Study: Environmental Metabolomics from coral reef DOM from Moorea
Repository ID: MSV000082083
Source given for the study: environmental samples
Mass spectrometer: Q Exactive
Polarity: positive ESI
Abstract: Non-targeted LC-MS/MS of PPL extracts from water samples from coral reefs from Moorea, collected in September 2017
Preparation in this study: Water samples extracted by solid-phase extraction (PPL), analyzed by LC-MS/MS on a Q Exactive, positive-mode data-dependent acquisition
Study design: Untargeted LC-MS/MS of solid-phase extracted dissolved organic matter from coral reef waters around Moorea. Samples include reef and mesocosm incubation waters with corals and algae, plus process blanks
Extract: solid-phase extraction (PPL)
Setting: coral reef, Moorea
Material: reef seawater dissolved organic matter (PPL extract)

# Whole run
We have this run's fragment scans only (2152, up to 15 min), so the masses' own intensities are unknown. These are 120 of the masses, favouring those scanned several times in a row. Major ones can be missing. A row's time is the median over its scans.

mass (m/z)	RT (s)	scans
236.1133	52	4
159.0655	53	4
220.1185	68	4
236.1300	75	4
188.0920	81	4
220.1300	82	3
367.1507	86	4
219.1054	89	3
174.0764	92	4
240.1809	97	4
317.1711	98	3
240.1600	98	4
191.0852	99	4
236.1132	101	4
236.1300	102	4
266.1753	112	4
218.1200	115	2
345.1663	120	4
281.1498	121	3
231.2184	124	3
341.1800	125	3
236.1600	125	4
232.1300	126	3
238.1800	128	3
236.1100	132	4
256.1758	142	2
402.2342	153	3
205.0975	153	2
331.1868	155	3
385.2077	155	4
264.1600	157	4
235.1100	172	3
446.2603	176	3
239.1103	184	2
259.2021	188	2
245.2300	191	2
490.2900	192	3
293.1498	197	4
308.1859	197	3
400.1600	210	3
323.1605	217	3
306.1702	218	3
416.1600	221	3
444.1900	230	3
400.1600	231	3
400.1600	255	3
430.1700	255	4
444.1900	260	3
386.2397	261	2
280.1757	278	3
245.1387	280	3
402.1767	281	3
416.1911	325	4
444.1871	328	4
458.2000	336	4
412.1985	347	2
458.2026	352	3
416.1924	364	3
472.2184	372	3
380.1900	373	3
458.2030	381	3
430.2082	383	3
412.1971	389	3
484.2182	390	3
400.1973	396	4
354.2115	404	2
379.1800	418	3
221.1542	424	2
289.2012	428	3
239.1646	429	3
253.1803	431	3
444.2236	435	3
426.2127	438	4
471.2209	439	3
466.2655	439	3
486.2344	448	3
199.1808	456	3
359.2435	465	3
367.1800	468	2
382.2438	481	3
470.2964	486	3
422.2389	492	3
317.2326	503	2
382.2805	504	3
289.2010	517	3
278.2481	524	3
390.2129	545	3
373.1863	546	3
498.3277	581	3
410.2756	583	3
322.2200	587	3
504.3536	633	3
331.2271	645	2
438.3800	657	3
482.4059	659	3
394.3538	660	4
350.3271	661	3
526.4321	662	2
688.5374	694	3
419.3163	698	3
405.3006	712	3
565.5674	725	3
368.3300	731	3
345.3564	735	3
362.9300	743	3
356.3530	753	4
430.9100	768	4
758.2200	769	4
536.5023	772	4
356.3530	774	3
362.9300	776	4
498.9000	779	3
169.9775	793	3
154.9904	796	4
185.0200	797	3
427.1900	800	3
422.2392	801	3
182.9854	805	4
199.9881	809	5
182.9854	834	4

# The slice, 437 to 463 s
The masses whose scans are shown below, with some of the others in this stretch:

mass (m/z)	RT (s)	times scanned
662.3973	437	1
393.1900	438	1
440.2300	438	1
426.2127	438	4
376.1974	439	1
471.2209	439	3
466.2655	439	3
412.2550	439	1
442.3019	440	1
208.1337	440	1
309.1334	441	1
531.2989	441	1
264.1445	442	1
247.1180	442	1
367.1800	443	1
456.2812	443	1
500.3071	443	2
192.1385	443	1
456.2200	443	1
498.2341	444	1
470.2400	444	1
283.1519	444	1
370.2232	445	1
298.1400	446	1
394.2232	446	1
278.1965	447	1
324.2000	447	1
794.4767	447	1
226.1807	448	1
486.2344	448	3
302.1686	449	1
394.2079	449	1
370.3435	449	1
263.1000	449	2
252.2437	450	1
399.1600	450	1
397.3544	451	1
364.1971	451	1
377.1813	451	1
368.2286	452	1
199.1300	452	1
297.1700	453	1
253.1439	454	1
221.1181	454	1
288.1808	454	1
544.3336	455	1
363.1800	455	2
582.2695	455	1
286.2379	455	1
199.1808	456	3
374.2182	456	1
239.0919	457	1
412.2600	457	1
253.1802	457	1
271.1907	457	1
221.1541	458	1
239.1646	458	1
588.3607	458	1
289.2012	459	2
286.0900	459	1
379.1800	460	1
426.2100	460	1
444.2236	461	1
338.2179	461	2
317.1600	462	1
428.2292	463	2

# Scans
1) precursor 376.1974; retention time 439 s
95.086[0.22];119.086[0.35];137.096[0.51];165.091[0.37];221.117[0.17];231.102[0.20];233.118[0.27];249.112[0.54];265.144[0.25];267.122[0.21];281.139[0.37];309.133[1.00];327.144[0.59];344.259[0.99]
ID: Best ion formula, uncertain: C17H30NO8+. Another ion of the same compound would help confirm this. Confidence 0.84.
Assigned peaks: m/z 95.086 C7H11+; m/z 119.086 C9H11+; m/z 137.096 C9H13O+; m/z 165.091 C10H13O2+; m/z 231.102 C14H15O3+; m/z 233.118 C14H17O3+; m/z 249.112 C14H17O4+; m/z 265.144 C15H21O4+; m/z 281.139 C15H21O5+; m/z 309.133 C16H21O6+; m/z 327.144 C16H23O7+

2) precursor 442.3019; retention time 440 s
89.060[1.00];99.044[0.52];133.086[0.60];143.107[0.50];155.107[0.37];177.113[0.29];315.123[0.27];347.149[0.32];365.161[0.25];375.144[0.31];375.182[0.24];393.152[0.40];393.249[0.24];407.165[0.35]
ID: Likely formula C20H40O9 ([M+NH4]+, ion C20H44NO9+). Some main peaks are unassigned, so the spectrum may be mixed.

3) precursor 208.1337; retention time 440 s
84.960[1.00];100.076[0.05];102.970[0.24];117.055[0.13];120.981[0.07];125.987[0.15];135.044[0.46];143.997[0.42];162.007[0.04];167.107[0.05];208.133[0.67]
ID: Best ion formula, uncertain: C12H18NO2+. Another ion of the same compound would help confirm this. Some main peaks are unassigned, so the spectrum may be mixed.

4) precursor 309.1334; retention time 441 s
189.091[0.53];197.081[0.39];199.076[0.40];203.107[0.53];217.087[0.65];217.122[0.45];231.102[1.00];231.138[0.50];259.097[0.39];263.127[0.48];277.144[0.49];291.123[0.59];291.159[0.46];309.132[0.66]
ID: Likely formula C16H20O6 ([M+H]+, ion C16H21O6+). Confidence 0.82.
Assigned peaks: m/z 189.091 C12H13O2+; m/z 197.081 C10H13O4+; m/z 199.076 C13H11O2+; m/z 203.107 C13H15O2+; m/z 217.087 C13H13O3+; m/z 217.122 C14H17O2+; m/z 231.102 C14H15O3+; m/z 231.138 C15H19O2+; m/z 259.097 C15H15O4+; m/z 263.127 C15H19O4+; m/z 291.123 C16H19O5+; m/z 309.132 C16H21O6+ (precursor)

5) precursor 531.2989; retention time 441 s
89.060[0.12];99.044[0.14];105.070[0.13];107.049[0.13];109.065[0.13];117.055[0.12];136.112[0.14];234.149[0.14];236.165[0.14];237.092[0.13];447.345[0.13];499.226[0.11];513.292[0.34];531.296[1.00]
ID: Small ions: 136.112 C9H14N+, 117.055 C5H9O3+, 109.065 C7H9O+, 107.049 C7H7O+, 105.070 C8H9+, 99.044 C5H7O2+, 89.060 C4H9O2+. Possible markers: 89.060 (polyethylene glycol unit). No confident formula. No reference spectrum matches.

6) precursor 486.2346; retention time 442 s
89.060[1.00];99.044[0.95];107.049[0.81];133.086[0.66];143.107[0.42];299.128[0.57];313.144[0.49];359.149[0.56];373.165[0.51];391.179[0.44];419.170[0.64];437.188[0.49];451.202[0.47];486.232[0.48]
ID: Best ion formula, uncertain: C23H36NO10+. Confidence 0.63.
Assigned peaks: m/z 89.060 C4H9O2+; m/z 99.044 C5H7O2+; m/z 107.049 C7H7O+; m/z 133.086 C6H13O3+; m/z 143.107 C8H15O2+; m/z 359.149 C20H23O6+; m/z 373.165 C21H25O6+; m/z 419.170 C22H27O8+; m/z 486.232 C23H36NO10+ (precursor)

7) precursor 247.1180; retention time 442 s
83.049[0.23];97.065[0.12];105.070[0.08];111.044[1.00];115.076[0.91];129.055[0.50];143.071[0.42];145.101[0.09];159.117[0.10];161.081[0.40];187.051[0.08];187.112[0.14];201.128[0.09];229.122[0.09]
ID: Likely formula C11H18O6 ([M+H]+, ion C11H19O6+). Confidence 0.95.
Assigned peaks: m/z 83.049 C5H7O+; m/z 97.065 C6H9O+; m/z 105.070 C8H9+; m/z 111.044 C6H7O2+; m/z 115.076 C6H11O2+; m/z 129.055 C6H9O3+; m/z 143.071 C7H11O3+; m/z 161.081 C7H13O4+

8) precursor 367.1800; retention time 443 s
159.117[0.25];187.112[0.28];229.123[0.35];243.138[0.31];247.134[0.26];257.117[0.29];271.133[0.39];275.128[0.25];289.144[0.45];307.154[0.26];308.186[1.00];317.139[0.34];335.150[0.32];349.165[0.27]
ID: Probably not a sample metabolite as such: calcium adduct ion, CaC18H31O5+. Confidence 0.52.

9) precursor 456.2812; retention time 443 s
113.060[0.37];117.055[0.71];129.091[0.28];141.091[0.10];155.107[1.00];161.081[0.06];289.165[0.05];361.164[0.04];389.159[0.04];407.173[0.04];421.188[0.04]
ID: Best ion formula, uncertain: C20H42NO10+. Confidence 0.52.
Assigned peaks: m/z 113.060 C6H9O2+; m/z 117.055 C5H9O3+; m/z 129.091 C7H13O2+; m/z 141.091 C8H13O2+; m/z 155.107 C9H15O2+; m/z 161.081 C7H13O4+

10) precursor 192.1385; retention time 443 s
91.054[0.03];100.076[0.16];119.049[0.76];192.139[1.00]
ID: [M+H]+ of C12H17NO; best candidate, uncertain: DEET, CCN(CC)C(=O)c1cccc(C)c1. Confidence 0.52. Likely class: Benzene and substituted derivatives.
Assigned peaks: m/z 100.076 C5H10NO+; m/z 119.049 C8H7O+; m/z 192.139 C12H18NO+ (precursor)
Ranked candidates for C12H17NO [M+H]+: DEET, CCN(CC)C(=O)c1cccc(C)c1: 0.52; not listed: 0.48

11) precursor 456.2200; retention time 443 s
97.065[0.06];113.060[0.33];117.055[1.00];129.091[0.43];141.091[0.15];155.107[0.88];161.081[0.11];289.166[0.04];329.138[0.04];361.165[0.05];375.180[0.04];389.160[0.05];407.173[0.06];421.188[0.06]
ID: Small ions: 161.081 C7H13O4+, 155.107 C9H15O2+, 141.091 C8H13O2+, 129.091 C7H13O2+, 117.055 C5H9O3+, 113.060 C6H9O2+, 97.065 C6H9O+. No confident formula. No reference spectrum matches.

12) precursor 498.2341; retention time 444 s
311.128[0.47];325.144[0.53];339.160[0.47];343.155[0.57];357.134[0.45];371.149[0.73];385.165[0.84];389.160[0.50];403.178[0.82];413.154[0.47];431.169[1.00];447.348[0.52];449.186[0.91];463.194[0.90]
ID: Composition C24H36NO10+; not identified further. Confidence 0.97.
Assigned peaks: m/z 339.160 C21H23O4+; m/z 371.149 C21H23O6+; m/z 385.165 C22H25O6+; m/z 389.160 C21H25O7+

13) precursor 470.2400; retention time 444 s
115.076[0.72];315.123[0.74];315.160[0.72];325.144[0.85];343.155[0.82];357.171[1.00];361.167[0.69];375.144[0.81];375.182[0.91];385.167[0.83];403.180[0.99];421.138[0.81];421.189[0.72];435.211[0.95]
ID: Likely formula C23H32O9 ([M+NH4]+, ion C23H36NO9+).

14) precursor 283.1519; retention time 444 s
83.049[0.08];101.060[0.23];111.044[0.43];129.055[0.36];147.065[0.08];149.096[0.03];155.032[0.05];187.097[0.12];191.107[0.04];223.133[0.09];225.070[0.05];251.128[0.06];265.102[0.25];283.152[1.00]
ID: Likely formula C13H24O5 ([M+Na]+, ion C13H24NaO5+). Another ion of the same compound would help confirm this. Confidence 0.91.
Assigned peaks: m/z 83.049 C5H7O+; m/z 101.060 C5H9O2+; m/z 111.044 C6H7O2+; m/z 129.055 C6H9O3+; m/z 147.065 C6H11O4+; m/z 149.096 C10H13O+; m/z 155.032 C5H8NaO4+; m/z 187.097 C9H15O4+; m/z 191.107 C12H15O2+; m/z 223.133 C13H19O3+; m/z 283.152 C13H24NaO5+ (precursor)

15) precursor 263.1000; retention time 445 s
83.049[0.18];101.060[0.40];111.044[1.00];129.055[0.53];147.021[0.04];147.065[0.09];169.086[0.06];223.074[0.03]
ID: Small ions: 169.086 C9H13O3+, 147.065 C6H11O4+, 129.055 C6H9O3+, 111.044 C6H7O2+, 101.060 C5H9O2+, 83.049 C5H7O+. No confident formula. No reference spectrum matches.

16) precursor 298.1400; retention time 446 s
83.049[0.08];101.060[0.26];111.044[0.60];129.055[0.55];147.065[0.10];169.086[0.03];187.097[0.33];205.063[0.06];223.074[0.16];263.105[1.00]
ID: Small ions: 147.065 C6H11O4+, 129.055 C6H9O3+, 111.044 C6H7O2+, 101.060 C5H9O2+, 83.049 C5H7O+. No confident formula. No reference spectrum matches.

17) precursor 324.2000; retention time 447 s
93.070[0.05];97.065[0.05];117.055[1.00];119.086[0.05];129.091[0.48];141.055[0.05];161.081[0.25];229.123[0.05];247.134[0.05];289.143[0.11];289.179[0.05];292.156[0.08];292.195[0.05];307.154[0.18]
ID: Composition C18H30NO2S+; not identified further. This scan alone may not settle the call. Some main peaks are unassigned, so the spectrum may be mixed.

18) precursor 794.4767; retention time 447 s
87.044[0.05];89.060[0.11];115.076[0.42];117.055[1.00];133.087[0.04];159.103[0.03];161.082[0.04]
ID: Best ion formula, uncertain: C35H72NO18+. Confidence 0.53.
Assigned peaks: m/z 87.044 C4H7O2+; m/z 89.060 C4H9O2+; m/z 115.076 C6H11O2+; m/z 117.055 C5H9O3+

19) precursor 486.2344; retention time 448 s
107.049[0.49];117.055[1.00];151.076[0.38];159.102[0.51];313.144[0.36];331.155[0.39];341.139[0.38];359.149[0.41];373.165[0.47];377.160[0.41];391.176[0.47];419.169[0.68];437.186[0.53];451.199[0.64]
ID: Small ions: 159.102 C8H15O3+, 151.076 C9H11O2+, 117.055 C5H9O3+, 107.049 C7H7O+. No confident formula. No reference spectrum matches.

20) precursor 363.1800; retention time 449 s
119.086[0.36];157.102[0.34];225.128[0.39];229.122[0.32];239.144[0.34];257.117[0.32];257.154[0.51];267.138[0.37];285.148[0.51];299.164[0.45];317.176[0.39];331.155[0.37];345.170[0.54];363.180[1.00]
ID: Likely formula C20H26O6 ([M+H]+, ion C20H27O6+). Confidence 0.89.
Assigned peaks: m/z 119.086 C9H11+; m/z 157.102 C12H13+; m/z 225.128 C16H17O+; m/z 229.122 C15H17O2+; m/z 239.144 C17H19O+; m/z 257.117 C16H17O3+; m/z 257.154 C17H21O2+; m/z 267.138 C18H19O2+; m/z 285.148 C18H21O3+; m/z 299.164 C19H23O3+; m/z 317.176 C19H25O4+; m/z 331.155 C19H23O5+; m/z 345.170 C20H25O5+; m/z 363.180 C20H27O6+ (precursor)

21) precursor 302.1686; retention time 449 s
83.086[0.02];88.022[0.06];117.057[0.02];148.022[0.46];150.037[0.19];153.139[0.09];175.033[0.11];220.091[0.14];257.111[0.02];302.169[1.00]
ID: Formula candidates: C17H24N3S+, score 0.84. Top candidate: [M+H]+ of C17H23N3S. Under C17H24N3S+: fragment formulas: 257.111 C15H17N2S+, 220.091 C11H14N3S+, 175.033 C9H7N2S+, 153.139 C9H17N2+, 150.037 C8H8NS+, 148.022 C8H6NS+, 88.022 C3H6NS+. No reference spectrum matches.

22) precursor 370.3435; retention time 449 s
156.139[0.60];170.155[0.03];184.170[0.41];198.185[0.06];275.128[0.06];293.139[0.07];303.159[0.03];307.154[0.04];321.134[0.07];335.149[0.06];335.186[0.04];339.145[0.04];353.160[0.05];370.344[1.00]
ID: Likely formula C21H43N3O2 ([M+H]+, ion C21H44N3O2+). Confidence 0.81.
Assigned peaks: m/z 156.139 C9H18NO+; m/z 170.155 C10H20NO+; m/z 184.170 C11H22NO+; m/z 198.185 C12H24NO+; m/z 370.344 C21H44N3O2+ (precursor)

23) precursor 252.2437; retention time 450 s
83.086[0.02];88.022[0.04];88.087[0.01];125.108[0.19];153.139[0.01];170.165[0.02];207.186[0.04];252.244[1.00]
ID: [M+H]+ of C15H29N3; best candidate, uncertain: 2,3-dicyclohexyl-1,1-dimethylguanidine, CN(C)C(=NC1CCCCC1)NC1CCCCC1. Confidence 0.51. Likely class: Organonitrogen compounds.
Assigned peaks: m/z 83.086 C6H11+; m/z 125.108 C7H13N2+; m/z 153.139 C9H17N2+; m/z 170.165 C9H20N3+; m/z 207.186 C13H23N2+; m/z 252.244 C15H30N3+ (precursor)
Ranked candidates for C15H29N3 [M+H]+: 2,3-dicyclohexyl-1,1-dimethylguanidine, CN(C)C(=NC1CCCCC1)NC1CCCCC1: 0.51; not listed: 0.49

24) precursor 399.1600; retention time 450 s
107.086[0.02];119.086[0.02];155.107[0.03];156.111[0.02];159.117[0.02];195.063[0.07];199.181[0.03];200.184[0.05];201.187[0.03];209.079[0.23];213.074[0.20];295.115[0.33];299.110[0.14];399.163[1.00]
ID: Small ions: 159.117 C12H15+, 155.107 C9H15O2+, 119.086 C9H11+, 107.086 C8H11+. No confident formula. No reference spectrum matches.

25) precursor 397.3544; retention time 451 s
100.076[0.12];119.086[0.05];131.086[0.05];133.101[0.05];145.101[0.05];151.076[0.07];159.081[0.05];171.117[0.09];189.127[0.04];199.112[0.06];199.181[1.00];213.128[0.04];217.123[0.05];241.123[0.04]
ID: The ion at 199.181 would be the monomer if this is a proton-bound dimer. Small ions: 171.117 C13H15+, 151.076 C9H11O2+, 119.086 C9H11+, 100.076 C5H10NO+. Formula candidates: C22H45N4O2+, score 0.49. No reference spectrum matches.

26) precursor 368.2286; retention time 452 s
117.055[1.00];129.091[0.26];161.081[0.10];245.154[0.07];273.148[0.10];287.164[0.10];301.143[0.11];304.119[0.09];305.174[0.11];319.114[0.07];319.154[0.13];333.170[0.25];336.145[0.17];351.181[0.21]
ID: Best ion formula, uncertain: C16H34NO8+. Confidence 0.56.
Assigned peaks: m/z 117.055 C5H9O3+; m/z 129.091 C7H13O2+; m/z 161.081 C7H13O4+

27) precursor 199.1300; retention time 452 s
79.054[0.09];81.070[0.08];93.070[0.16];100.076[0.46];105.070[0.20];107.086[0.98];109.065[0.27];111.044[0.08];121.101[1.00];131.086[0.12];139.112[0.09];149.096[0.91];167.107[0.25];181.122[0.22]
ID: No confident formula. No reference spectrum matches.

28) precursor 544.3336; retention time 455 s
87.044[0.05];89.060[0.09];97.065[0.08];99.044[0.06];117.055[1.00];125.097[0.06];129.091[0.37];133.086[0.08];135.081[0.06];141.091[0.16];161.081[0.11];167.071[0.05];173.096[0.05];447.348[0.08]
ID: Likely formula C24H46O12 ([M+NH4]+, ion C24H50NO12+). Confidence 0.95. Likely class: Carboxylic acids and derivatives.
Assigned peaks: m/z 87.044 C4H7O2+; m/z 89.060 C4H9O2+; m/z 97.065 C6H9O+; m/z 99.044 C5H7O2+; m/z 117.055 C5H9O3+; m/z 125.097 C8H13O+; m/z 129.091 C7H13O2+; m/z 133.086 C6H13O3+; m/z 135.081 C9H11O+; m/z 141.091 C8H13O2+; m/z 161.081 C7H13O4+; m/z 167.071 C9H11O3+; m/z 173.096 C12H13O+

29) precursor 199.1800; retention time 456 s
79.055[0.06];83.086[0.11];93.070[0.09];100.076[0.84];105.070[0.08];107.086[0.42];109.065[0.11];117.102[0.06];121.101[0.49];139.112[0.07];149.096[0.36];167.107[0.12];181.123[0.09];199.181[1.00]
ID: Likely formula C11H22N2O ([M+H]+, ion C11H23N2O+). Confidence 0.87.
Assigned peaks: m/z 79.055 C6H7+; m/z 83.086 C6H11+; m/z 93.070 C7H9+; m/z 100.076 C5H10NO+; m/z 105.070 C8H9+; m/z 107.086 C8H11+; m/z 109.065 C7H9O+; m/z 117.102 C5H13N2O+; m/z 121.101 C9H13+; m/z 139.112 C9H15O+; m/z 199.181 C11H23N2O+ (precursor)

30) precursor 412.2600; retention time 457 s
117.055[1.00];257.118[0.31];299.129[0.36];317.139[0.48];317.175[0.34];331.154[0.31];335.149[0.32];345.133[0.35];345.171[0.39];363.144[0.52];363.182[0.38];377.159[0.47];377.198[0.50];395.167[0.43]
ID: Small ions: 117.055 C5H9O3+. No confident formula. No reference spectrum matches.

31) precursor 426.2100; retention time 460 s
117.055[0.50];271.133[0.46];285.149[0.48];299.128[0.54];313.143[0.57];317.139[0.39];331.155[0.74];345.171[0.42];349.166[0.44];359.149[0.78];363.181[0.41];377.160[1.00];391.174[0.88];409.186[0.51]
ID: Small ions: 117.055 C5H9O3+. No confident formula. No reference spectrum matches.

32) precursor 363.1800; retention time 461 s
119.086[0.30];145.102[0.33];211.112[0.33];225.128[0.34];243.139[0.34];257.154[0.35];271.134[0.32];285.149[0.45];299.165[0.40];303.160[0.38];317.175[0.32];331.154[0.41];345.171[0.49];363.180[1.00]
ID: Likely formula C20H26O6 ([M+H]+, ion C20H27O6+). Confidence 0.85.
Assigned peaks: m/z 119.086 C9H11+; m/z 145.102 C11H13+; m/z 211.112 C15H15O+; m/z 225.128 C16H17O+; m/z 243.139 C16H19O2+; m/z 257.154 C17H21O2+; m/z 271.134 C17H19O3+; m/z 285.149 C18H21O3+; m/z 299.165 C19H23O3+; m/z 303.160 C18H23O4+; m/z 317.175 C19H25O4+; m/z 331.154 C19H23O5+; m/z 345.171 C20H25O5+; m/z 363.180 C20H27O6+ (precursor)

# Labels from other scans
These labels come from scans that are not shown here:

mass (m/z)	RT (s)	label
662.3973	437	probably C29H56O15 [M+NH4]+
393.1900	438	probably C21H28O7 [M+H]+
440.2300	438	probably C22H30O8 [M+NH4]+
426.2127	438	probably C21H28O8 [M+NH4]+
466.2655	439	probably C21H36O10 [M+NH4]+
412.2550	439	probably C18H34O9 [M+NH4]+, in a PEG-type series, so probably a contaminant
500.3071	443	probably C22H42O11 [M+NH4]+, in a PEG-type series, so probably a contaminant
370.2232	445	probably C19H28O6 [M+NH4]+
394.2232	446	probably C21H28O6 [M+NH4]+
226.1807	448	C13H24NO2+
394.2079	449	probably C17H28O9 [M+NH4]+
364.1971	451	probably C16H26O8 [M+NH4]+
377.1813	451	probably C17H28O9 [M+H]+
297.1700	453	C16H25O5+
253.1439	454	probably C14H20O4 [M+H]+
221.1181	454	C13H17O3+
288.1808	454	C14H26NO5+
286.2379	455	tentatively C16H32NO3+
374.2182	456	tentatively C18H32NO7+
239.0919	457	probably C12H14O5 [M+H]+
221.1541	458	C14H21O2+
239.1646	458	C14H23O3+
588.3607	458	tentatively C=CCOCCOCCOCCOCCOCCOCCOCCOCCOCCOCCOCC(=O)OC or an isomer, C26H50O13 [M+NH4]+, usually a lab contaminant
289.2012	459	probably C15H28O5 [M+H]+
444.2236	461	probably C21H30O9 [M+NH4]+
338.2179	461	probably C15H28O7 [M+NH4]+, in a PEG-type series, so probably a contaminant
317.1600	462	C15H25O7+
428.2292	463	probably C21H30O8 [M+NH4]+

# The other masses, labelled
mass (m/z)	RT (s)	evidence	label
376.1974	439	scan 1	tentatively C17H30NO8+
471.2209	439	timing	probably [M+Na]+ of the molecule that gives 466.2655 (C21H36O10)
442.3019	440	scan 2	probably C20H40O9 [M+NH4]+ (the spectrum may be mixed), in a PEG-type series, so probably a contaminant
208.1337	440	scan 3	tentatively C12H18NO2+ (the spectrum may be mixed)
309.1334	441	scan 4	probably C16H20O6 [M+H]+
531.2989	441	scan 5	unlabelled
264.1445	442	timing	probably [M+NH4]+ of the molecule that gives 247.1180 (C11H18O6)
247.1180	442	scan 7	probably C11H18O6 [M+H]+
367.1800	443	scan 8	probably a calcium adduct ion
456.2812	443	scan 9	tentatively C20H42NO10+, in a PEG-type series, so probably a contaminant
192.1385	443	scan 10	tentatively DEET, C12H17NO [M+H]+
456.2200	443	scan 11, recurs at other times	unlabelled (perhaps background, or a peak's tail)
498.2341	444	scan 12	C24H36NO10+
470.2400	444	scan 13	probably C23H32O9 [M+NH4]+
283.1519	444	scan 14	probably C13H24O5 [M+Na]+
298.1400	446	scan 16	unlabelled
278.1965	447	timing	probably [M+NH4]+ of the molecule that gives 283.1519 (C13H24O5)
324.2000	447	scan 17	probably C18H30NO2S+ (the spectrum may be mixed)
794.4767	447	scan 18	tentatively C35H72NO18+
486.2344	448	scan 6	tentatively C23H36NO10+
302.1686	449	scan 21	unlabelled
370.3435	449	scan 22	probably C21H43N3O2 [M+H]+
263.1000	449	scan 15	unlabelled
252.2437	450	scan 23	tentatively 2,3-dicyclohexyl-1,1-dimethylguanidine, C15H29N3 [M+H]+, usually a lab contaminant
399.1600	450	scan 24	unlabelled
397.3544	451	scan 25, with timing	probably [2M+H]+ of the molecule that gives 199.1808 (C11H22N2O)
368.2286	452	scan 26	tentatively C16H34NO8+, in a PEG-type series, so probably a contaminant
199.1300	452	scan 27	unlabelled
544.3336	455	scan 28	probably C24H46O12 [M+NH4]+, in a PEG-type series, so probably a contaminant
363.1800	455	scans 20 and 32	probably C20H26O6 [M+H]+
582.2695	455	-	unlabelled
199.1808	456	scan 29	probably C11H22N2O [M+H]+
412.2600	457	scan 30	unlabelled
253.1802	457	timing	probably [M+H-2H2O]+ of the molecule that gives 289.2012 (C15H28O5)
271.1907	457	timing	probably [M+H-H2O]+ of the molecule that gives 289.2012 (C15H28O5)
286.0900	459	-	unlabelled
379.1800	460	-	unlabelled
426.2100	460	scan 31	unlabelled

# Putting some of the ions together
- At 439 s, 2 masses probably come from one molecule, C21H36O10: 466.2655 [M+NH4]+ and 471.2209 [M+Na]+.
- At 442 s, 2 masses probably come from one molecule, C11H18O6: 247.1180 [M+H]+ and 264.1445 [M+NH4]+.
- At 444 s, 2 masses probably come from one molecule, C13H24O5: 283.1519 [M+Na]+ and 278.1965 [M+NH4]+.
- At 456 s, 2 masses probably come from one molecule, C11H22N2O: 199.1808 [M+H]+ and 397.3544 [2M+H]+.
- At 459 s, 3 masses probably come from one molecule, C15H28O5: 289.2012 [M+H]+, 271.1907 [M+H-H2O]+ and 253.1802 [M+H-2H2O]+.